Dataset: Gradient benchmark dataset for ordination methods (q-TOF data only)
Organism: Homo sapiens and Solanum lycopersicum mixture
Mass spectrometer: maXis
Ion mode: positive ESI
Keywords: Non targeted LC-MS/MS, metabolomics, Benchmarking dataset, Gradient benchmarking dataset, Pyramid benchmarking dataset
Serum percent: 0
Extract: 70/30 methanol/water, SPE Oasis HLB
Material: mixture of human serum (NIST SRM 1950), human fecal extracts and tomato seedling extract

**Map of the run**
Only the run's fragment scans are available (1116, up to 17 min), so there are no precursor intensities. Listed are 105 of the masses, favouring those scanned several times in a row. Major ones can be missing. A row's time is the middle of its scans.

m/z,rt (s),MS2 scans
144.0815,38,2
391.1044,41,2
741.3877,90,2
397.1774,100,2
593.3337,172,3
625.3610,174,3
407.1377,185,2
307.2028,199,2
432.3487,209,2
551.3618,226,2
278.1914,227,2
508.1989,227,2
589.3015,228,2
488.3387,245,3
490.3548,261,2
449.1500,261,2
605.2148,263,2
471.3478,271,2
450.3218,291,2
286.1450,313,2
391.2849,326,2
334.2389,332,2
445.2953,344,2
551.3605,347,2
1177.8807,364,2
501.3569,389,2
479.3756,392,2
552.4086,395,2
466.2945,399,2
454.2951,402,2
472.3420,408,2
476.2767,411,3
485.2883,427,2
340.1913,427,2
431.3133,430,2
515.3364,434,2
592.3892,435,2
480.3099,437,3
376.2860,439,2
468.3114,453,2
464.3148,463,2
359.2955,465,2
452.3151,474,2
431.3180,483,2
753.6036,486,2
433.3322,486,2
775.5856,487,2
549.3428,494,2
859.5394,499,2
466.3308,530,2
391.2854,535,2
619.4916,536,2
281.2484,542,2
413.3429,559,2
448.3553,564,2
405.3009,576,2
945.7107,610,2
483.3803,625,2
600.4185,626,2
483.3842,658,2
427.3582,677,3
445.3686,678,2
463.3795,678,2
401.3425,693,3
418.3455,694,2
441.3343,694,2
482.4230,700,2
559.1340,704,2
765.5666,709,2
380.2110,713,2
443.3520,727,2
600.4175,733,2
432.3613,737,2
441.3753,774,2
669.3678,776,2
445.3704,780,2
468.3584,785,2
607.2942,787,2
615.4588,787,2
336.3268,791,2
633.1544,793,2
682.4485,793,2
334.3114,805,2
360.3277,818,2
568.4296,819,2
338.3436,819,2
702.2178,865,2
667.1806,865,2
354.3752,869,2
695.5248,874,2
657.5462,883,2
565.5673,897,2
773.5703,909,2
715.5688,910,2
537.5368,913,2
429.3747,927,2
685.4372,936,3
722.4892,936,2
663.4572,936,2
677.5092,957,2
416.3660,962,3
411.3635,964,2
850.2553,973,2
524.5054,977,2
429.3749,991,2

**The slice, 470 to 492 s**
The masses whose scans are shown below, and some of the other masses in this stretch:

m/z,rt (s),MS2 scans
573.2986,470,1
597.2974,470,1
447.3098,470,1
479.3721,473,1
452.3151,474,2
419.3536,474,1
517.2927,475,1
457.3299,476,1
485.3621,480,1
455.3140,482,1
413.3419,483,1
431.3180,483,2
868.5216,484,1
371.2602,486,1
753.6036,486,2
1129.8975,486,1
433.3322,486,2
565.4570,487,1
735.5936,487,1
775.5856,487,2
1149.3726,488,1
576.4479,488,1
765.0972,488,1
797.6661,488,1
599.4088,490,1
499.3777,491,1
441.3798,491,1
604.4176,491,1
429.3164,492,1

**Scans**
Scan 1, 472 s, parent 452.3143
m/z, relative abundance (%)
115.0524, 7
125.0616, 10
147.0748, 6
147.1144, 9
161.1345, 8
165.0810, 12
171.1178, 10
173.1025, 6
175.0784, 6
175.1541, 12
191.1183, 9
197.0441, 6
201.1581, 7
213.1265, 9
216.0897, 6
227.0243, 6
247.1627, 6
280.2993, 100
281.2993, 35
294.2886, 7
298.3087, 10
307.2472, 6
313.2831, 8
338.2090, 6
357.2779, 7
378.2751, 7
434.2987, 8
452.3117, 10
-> Ion formula probably C22H47NO6P+. This scan alone may not settle the call. Estimated probability 0.73.
Peak assignments:
- 452.3117 C22H47NO6P+ (precursor)
- 378.2751 C19H41NO4P+ (loss of C3H6O2)
- 338.2090 C15H33NO5P+
- 280.2993 C19H38N+
- 171.1178 C13H15+

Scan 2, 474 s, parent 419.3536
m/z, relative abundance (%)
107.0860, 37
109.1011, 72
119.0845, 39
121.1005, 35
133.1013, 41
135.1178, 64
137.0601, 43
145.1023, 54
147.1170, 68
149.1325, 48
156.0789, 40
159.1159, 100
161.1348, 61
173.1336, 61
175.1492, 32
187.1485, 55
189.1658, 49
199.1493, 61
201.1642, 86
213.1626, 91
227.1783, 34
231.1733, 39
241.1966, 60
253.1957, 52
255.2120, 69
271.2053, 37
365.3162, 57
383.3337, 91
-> Composition C27H47O3+; not identified further. Estimated probability 1.00. Class: Steroids and steroid derivatives.
Peak assignments:
- 383.3337 C27H43O+ (loss of 2 H2O)
- 231.1733 C16H23O+
- 201.1642 C15H21+
- 199.1493 C15H19+
- 187.1485 C14H19+
- 175.1492 C13H19+
- 173.1336 C13H17+
- 149.1325 C11H17+
- 147.1170 C11H15+
- 145.1023 C11H13+
- 137.0601 C8H9O2+
- 135.1178 C10H15+
- 133.1013 C10H13+
- 121.1005 C9H13+
- 109.1011 C8H13+
- 107.0860 C8H11+

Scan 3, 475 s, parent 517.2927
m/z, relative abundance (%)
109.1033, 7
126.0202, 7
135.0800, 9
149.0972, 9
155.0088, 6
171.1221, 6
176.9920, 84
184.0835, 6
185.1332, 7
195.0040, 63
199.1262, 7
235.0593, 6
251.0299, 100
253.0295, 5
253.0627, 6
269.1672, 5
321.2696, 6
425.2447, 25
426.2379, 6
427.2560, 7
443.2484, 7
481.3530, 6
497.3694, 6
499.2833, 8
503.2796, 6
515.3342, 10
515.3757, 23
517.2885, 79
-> A weak lead: LPG O-18:2, C24H47O8P, [M+Na]+. Estimated probability 0.60.
Peak assignments:
- 517.2885 C24H47NaO8P+ (precursor)
- 251.0299 C6H13NaO7P+
- 195.0040 C3H9NaO6P+
- 185.1332 C14H17+
- 176.9920 C3H7NaO5P+
- 149.0972 C10H13O+
- 135.0800 C9H11O+

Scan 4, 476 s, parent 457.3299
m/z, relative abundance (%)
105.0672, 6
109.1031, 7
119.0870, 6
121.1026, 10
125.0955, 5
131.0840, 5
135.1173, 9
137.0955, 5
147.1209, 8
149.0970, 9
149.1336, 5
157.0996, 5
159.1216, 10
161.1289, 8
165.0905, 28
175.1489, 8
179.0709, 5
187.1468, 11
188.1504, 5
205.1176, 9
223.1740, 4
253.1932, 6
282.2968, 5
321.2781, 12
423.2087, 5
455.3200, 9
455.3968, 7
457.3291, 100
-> Small ions: 149.1336 C11H17+, 149.0970 C10H13O+, 135.1173 C10H15+.

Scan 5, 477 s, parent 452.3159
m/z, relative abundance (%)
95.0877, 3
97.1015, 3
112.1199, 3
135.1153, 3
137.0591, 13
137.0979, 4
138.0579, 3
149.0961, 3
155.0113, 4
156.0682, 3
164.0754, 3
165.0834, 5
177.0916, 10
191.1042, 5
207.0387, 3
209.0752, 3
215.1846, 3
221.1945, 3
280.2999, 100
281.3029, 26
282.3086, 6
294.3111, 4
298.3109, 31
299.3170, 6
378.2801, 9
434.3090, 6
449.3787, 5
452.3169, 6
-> Ion formula probably C22H47NO6P+. Estimated probability 0.56.
Peak assignments:
- 452.3169 C22H47NO6P+ (precursor)
- 298.3109 C19H40NO+
- 280.2999 C19H38N+
- 177.0916 C11H13O2+
- 137.0591 C8H9O2+

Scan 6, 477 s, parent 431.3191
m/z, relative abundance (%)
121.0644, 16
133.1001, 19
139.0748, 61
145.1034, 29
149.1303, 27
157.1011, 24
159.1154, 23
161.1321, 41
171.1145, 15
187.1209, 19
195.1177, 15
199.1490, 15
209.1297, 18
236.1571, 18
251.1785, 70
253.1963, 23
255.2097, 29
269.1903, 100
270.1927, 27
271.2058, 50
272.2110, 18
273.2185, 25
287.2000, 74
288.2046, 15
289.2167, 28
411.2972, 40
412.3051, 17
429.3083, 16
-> Likely Ruscogenin, CC1CCC2(OC1)OC1CC3C4CC=C5CC(O)CC(O)C5(C)C4CCC3(C)C1C2C or a close isomer (C27H42O4, [M+H]+). Estimated probability 0.86.
Peak assignments:
- 289.2167 C19H29O2+
- 287.2000 C19H27O2+
- 271.2058 C19H27O+
- 269.1903 C19H25O+
- 255.2097 C19H27+
- 253.1963 C19H25+
- 236.1571 C18H20+•
- 199.1490 C15H19+
- 195.1177 C15H15+
- 161.1321 C12H17+
- 157.1011 C12H13+
- 139.0748 C8H11O2+
- 121.0644 C8H9O+
Structure candidates for C27H42O4 [M+H]+, most likely first:
- Ruscogenin, CC1CCC2(OC1)OC1CC3C4CC=C5CC(O)CC(O)C5(C)C4CCC3(C)C1C2C (0.49)
- Yuccagenin, CC1CCC2(OC1)OC1CC3C4CC=C5CC(O)C(O)CC5(C)C4CCC3(C)C1C2C (0.25)
- CC1CCC2(OC1)OC1CC3C4CC=C5CC(OO)CCC5(C)C4CCC3(C)C1C2C (0.03)
- other (0.23)

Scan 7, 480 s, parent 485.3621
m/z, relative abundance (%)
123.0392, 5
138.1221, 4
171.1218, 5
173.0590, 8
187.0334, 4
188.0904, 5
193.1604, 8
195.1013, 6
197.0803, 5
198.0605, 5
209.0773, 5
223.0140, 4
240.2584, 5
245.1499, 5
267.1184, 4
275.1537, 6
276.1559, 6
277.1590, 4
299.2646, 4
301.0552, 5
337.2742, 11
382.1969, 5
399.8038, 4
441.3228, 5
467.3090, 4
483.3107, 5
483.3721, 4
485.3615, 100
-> Ion formula probably C31H49O4+. This scan alone may not settle the call.

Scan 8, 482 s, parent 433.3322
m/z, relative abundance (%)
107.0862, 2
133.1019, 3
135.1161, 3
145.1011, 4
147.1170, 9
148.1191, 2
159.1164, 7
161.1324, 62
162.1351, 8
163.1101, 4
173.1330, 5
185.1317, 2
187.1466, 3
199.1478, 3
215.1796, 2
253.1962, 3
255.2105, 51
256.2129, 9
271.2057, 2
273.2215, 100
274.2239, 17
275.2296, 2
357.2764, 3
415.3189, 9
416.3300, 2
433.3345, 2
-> [M+H]+ of C27H44O4; a weak lead is Barbourgenin, CC1C2C(CC3C4CCC5CC(O)CCC5(C)C4CCC32C)OC12CCC(CO)CO2 or something close to it. Estimated probability 0.50.
Peak assignments:
- 433.3345 C27H45O4+ (precursor)
- 415.3189 C27H43O3+ (loss of H2O)
- 273.2215 C19H29O+
- 255.2105 C19H27+
- 173.1330 C13H17+
- 161.1324 C12H17+
- 159.1164 C12H15+
- 147.1170 C11H15+

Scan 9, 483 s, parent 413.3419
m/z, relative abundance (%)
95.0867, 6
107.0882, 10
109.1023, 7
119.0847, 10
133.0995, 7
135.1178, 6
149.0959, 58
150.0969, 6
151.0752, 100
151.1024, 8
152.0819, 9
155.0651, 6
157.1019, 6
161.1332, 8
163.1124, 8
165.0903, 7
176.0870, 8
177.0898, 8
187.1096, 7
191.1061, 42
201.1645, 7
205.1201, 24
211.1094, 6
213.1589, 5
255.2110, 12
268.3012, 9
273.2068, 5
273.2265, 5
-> Ion formula probably C28H45O2+. Estimated probability 0.80.
Peak assignments:
- 255.2110 C19H27+
- 201.1645 C15H21+
- 191.1061 C12H15O2+
- 163.1124 C11H15O+
- 161.1332 C12H17+
- 157.1019 C12H13+
- 151.0752 C9H11O2+
- 149.0959 C10H13O+
- 135.1178 C10H15+
- 109.1023 C8H13+
Structure candidates for C28H44O2 [M+H]+, most likely first:
- CC(C)=CCCC(C)CCCC(C)=CCCC1(C)CCc2cc(O)c(C)c(C)c2O1 (0.10)
- CC(=CCCC1(C)CCc2c(C)c(O)cc(C)c2O1)CCC=C(C)CCCC(C)C (0.04)
- other (0.86)

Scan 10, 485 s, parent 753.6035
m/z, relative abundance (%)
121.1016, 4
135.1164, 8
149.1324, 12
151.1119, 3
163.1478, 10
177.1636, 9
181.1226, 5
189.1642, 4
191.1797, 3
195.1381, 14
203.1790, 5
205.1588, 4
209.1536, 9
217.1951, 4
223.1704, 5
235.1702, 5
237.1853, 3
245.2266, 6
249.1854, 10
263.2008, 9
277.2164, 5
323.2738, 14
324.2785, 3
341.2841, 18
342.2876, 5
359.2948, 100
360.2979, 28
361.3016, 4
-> Composition C48H81O6+; not identified further. Estimated probability 1.00.
Peak assignments:
- 359.2948 C24H39O2+
- 341.2841 C24H37O+
- 323.2738 C24H35+
- 277.2164 C18H29O2+
- 263.2008 C17H27O2+
- 249.1854 C16H25O2+
- 245.2266 C18H29+
- 235.1702 C15H23O2+
- 223.1704 C14H23O2+
- 217.1951 C16H25+
- 209.1536 C13H21O2+
- 205.1588 C14H21O+
- 203.1790 C15H23+
- 195.1381 C12H19O2+
- 181.1226 C11H17O2+
- 177.1636 C13H21+
- 163.1478 C12H19+
- 149.1324 C11H17+
- 135.1164 C10H15+

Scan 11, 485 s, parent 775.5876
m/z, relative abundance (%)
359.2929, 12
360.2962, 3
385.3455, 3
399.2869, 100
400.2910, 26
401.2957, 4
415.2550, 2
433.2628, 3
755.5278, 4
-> Composition C48H80NaO6+; not identified further. This ion alone may not settle the call. Estimated probability 0.98.
Peak assignments:
- 399.2869 C24H40NaO3+

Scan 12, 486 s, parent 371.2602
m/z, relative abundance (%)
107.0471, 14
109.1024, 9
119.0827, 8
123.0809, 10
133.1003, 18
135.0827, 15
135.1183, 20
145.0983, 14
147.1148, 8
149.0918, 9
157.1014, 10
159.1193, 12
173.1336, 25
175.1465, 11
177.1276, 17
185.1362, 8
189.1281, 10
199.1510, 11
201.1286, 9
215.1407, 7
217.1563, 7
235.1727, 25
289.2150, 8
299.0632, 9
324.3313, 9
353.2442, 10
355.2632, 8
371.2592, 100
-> Composition C24H35O3+; not identified further.

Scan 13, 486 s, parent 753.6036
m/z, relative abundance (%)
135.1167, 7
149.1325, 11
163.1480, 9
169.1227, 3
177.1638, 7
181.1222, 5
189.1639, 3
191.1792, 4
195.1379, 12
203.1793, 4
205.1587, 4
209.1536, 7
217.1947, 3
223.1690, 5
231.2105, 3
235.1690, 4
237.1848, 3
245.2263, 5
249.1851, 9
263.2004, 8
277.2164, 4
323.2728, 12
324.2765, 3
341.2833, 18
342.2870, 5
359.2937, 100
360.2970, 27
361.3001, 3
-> Composition C48H81O6+; not identified further. Estimated probability 1.00. Class: Steroids and steroid derivatives.
Peak assignments:
- 359.2937 C24H39O2+
- 341.2833 C24H37O+
- 323.2728 C24H35+
- 263.2004 C17H27O2+
- 249.1851 C16H25O2+
- 245.2263 C18H29+
- 235.1690 C15H23O2+
- 223.1690 C14H23O2+
- 209.1536 C13H21O2+
- 195.1379 C12H19O2+
- 181.1222 C11H17O2+
- 177.1638 C13H21+
- 163.1480 C12H19+
- 149.1325 C11H17+
- 135.1167 C10H15+

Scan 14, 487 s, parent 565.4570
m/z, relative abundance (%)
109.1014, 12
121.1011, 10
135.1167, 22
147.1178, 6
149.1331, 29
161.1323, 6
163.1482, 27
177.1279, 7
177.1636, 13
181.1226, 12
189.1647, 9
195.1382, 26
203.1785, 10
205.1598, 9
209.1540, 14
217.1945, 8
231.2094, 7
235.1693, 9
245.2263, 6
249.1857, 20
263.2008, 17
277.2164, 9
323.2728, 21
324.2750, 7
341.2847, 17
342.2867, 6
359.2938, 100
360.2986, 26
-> Small ions: 163.1482 C12H19+, 161.1323 C12H17+, 149.1331 C11H17+, 147.1178 C11H15+, 135.1167 C10H15+, 121.1011 C9H13+, 109.1014 C8H13+. Formula candidates: C33H61N2O5+, score 0.25.

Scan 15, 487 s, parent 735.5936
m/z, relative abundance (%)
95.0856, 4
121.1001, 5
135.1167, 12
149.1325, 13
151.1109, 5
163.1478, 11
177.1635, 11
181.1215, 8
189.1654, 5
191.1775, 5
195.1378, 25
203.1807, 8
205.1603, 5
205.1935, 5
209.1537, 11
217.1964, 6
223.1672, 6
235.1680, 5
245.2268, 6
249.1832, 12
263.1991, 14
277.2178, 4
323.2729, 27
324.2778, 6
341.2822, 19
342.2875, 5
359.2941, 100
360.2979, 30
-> [M+H]+ of C48H78O5; a weak lead is CC(CCC(=O)OC1CCC2(C)C(CCC3C2CCC2(C)C(C(C)CCC(=O)O)CCC32)C1)C1CCC2C3CCC4CC(O)CCC4(C)C3CCC12C or something close to it. Estimated probability 0.51.
Peak assignments:
- 359.2941 C24H39O2+
- 323.2729 C24H35+
- 277.2178 C18H29O2+
- 245.2268 C18H29+
- 217.1964 C16H25+
- 209.1537 C13H21O2+
- 203.1807 C15H23+
- 195.1378 C12H19O2+
- 181.1215 C11H17O2+
- 177.1635 C13H21+
- 163.1478 C12H19+
- 149.1325 C11H17+
- 135.1167 C10H15+
- 95.0856 C7H11+
Structure candidates for C48H78O5 [M+H]+, most likely first:
- CC(CCC(=O)OC1CCC2(C)C(CCC3C2CCC2(C)C(C(C)CCC(=O)O)CCC32)C1)C1CCC2C3CCC4CC(O)CCC4(C)C3CCC12C (0.25)
- CC(CCC(=O)OC(=O)CCC(C)C1CCC2C3CCC4CC(O)CCC4(C)C3CCC12C)C1CCC2C3CCC4CC(O)CCC4(C)C3CCC12C (0.04)
- other (0.71)

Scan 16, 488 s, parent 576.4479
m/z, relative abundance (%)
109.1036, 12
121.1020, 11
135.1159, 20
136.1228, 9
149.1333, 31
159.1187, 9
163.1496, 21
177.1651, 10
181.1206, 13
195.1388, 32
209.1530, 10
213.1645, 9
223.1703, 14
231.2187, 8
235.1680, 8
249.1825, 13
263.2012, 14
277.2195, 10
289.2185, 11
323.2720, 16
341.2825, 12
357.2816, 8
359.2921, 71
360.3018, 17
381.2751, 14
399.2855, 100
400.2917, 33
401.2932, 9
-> Small ions: 149.1333 C11H17+, 121.1020 C9H13+.

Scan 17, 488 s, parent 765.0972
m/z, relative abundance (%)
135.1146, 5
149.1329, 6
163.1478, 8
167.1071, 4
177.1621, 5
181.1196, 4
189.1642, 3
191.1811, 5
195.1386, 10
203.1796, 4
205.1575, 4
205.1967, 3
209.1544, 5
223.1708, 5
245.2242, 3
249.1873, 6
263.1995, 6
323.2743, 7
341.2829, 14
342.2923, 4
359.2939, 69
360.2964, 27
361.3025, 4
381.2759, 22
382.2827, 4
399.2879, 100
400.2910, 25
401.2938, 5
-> Small ions: 163.1478 C12H19+, 149.1329 C11H17+.

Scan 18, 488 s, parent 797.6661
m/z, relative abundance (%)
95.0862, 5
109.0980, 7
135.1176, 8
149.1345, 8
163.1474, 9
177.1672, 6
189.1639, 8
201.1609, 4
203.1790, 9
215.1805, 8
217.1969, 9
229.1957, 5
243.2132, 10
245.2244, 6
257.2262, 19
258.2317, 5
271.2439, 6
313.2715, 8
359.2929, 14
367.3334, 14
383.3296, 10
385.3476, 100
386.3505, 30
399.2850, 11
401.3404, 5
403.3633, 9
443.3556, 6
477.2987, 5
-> Small ions: 135.1176 C10H15+, 95.0862 C7H11+.

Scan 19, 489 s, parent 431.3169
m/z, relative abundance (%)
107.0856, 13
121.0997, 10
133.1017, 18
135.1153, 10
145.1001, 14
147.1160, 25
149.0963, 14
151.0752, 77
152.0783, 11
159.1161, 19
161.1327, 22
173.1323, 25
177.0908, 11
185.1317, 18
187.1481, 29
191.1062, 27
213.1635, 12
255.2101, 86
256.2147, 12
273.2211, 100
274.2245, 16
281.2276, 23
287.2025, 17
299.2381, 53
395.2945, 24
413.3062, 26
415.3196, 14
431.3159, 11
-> Composition C27H43O4+; not identified further. Estimated probability 1.00.
Peak assignments:
- 431.3159 C27H43O4+ (precursor)
- 413.3062 C27H41O3+ (loss of H2O)
- 395.2945 C27H39O2+ (loss of 2 H2O)
- 299.2381 C21H31O+
- 287.2025 C19H27O2+
- 281.2276 C21H29+
- 273.2211 C19H29O+
- 255.2101 C19H27+
- 213.1635 C16H21+
- 191.1062 C12H15O2+
- 187.1481 C14H19+
- 185.1317 C14H17+
- 177.0908 C11H13O2+
- 173.1323 C13H17+
- 161.1327 C12H17+
- 151.0752 C9H11O2+
- 149.0963 C10H13O+
- 133.1017 C10H13+
- 107.0856 C8H11+

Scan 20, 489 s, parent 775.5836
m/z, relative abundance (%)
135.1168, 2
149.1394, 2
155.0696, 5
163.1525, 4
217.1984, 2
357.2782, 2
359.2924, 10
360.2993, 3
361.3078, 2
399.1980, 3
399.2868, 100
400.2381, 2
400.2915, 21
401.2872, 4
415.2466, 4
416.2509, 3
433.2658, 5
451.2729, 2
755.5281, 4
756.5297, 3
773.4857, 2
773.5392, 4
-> Composition C48H80NaO6+; not identified further. Estimated probability 1.00.
Peak assignments:
- 399.2868 C24H40NaO3+
- 359.2924 C22H40NaO2+
- 155.0696 C8H11O3+

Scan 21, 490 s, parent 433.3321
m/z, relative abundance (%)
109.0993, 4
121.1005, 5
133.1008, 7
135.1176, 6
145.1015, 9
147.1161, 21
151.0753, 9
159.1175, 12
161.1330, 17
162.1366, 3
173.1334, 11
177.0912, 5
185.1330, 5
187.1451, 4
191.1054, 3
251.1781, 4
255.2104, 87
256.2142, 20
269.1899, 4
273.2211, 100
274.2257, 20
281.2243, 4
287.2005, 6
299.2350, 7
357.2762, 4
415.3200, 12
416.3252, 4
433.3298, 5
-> Composition C27H45O4+; not identified further. Estimated probability 1.00.
Peak assignments:
- 433.3298 C27H45O4+ (precursor)
- 415.3200 C27H43O3+ (loss of H2O)
- 287.2005 C19H27O2+
- 273.2211 C19H29O+
- 255.2104 C19H27+
- 185.1330 C14H17+
- 177.0912 C11H13O2+
- 173.1334 C13H17+
- 161.1330 C12H17+
- 159.1175 C12H15+
- 151.0753 C9H11O2+
- 147.1161 C11H15+
- 145.1015 C11H13+
- 135.1176 C10H15+
- 133.1008 C10H13+
- 121.1005 C9H13+

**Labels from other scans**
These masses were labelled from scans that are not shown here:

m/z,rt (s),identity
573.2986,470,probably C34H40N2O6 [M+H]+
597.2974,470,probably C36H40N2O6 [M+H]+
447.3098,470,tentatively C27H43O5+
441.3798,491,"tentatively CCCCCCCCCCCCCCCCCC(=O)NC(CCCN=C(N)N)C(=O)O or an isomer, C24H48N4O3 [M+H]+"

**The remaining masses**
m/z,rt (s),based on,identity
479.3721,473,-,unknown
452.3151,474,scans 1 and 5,tentatively C22H47NO6P+
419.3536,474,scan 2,C27H47O3+
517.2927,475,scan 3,"tentatively LPG O-18:2, C24H47O8P [M+Na]+"
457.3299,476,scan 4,unknown
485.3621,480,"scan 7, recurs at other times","tentatively C31H49O4+ (perhaps background, or a peak's tail)"
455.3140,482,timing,probably [M+Na]+ of the molecule that gives 433.3322 (tentatively Barbourgenin or an isomer)
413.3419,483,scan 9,tentatively C28H45O2+
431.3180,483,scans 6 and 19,"likely Ruscogenin or an isomer, C27H42O4 [M+H]+"
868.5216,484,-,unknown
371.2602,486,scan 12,probably C24H35O3+
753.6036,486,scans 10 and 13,C48H81O6+
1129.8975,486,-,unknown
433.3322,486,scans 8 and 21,"tentatively Barbourgenin or an isomer, C27H44O4 [M+H]+"
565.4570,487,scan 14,unknown
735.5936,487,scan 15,"tentatively CC(CCC(=O)OC1CCC2(C)C(CCC3C2CCC2(C)C(C(C)CCC(=O)O)CCC32)C1)C1CCC2C3CCC4CC(O)CCC4(C)C3CCC12C or an isomer, C48H78O5 [M+H]+"
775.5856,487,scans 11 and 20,probably C48H80NaO6+
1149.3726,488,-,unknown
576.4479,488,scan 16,unknown
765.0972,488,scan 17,unknown
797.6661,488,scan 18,unknown
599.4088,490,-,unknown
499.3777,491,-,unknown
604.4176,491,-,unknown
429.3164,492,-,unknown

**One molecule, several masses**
- At 486 s, 2 masses probably come from one molecule, tentatively Barbourgenin or an isomer (C27H44O4): 433.3322 [M+H]+ and 455.3140 [M+Na]+.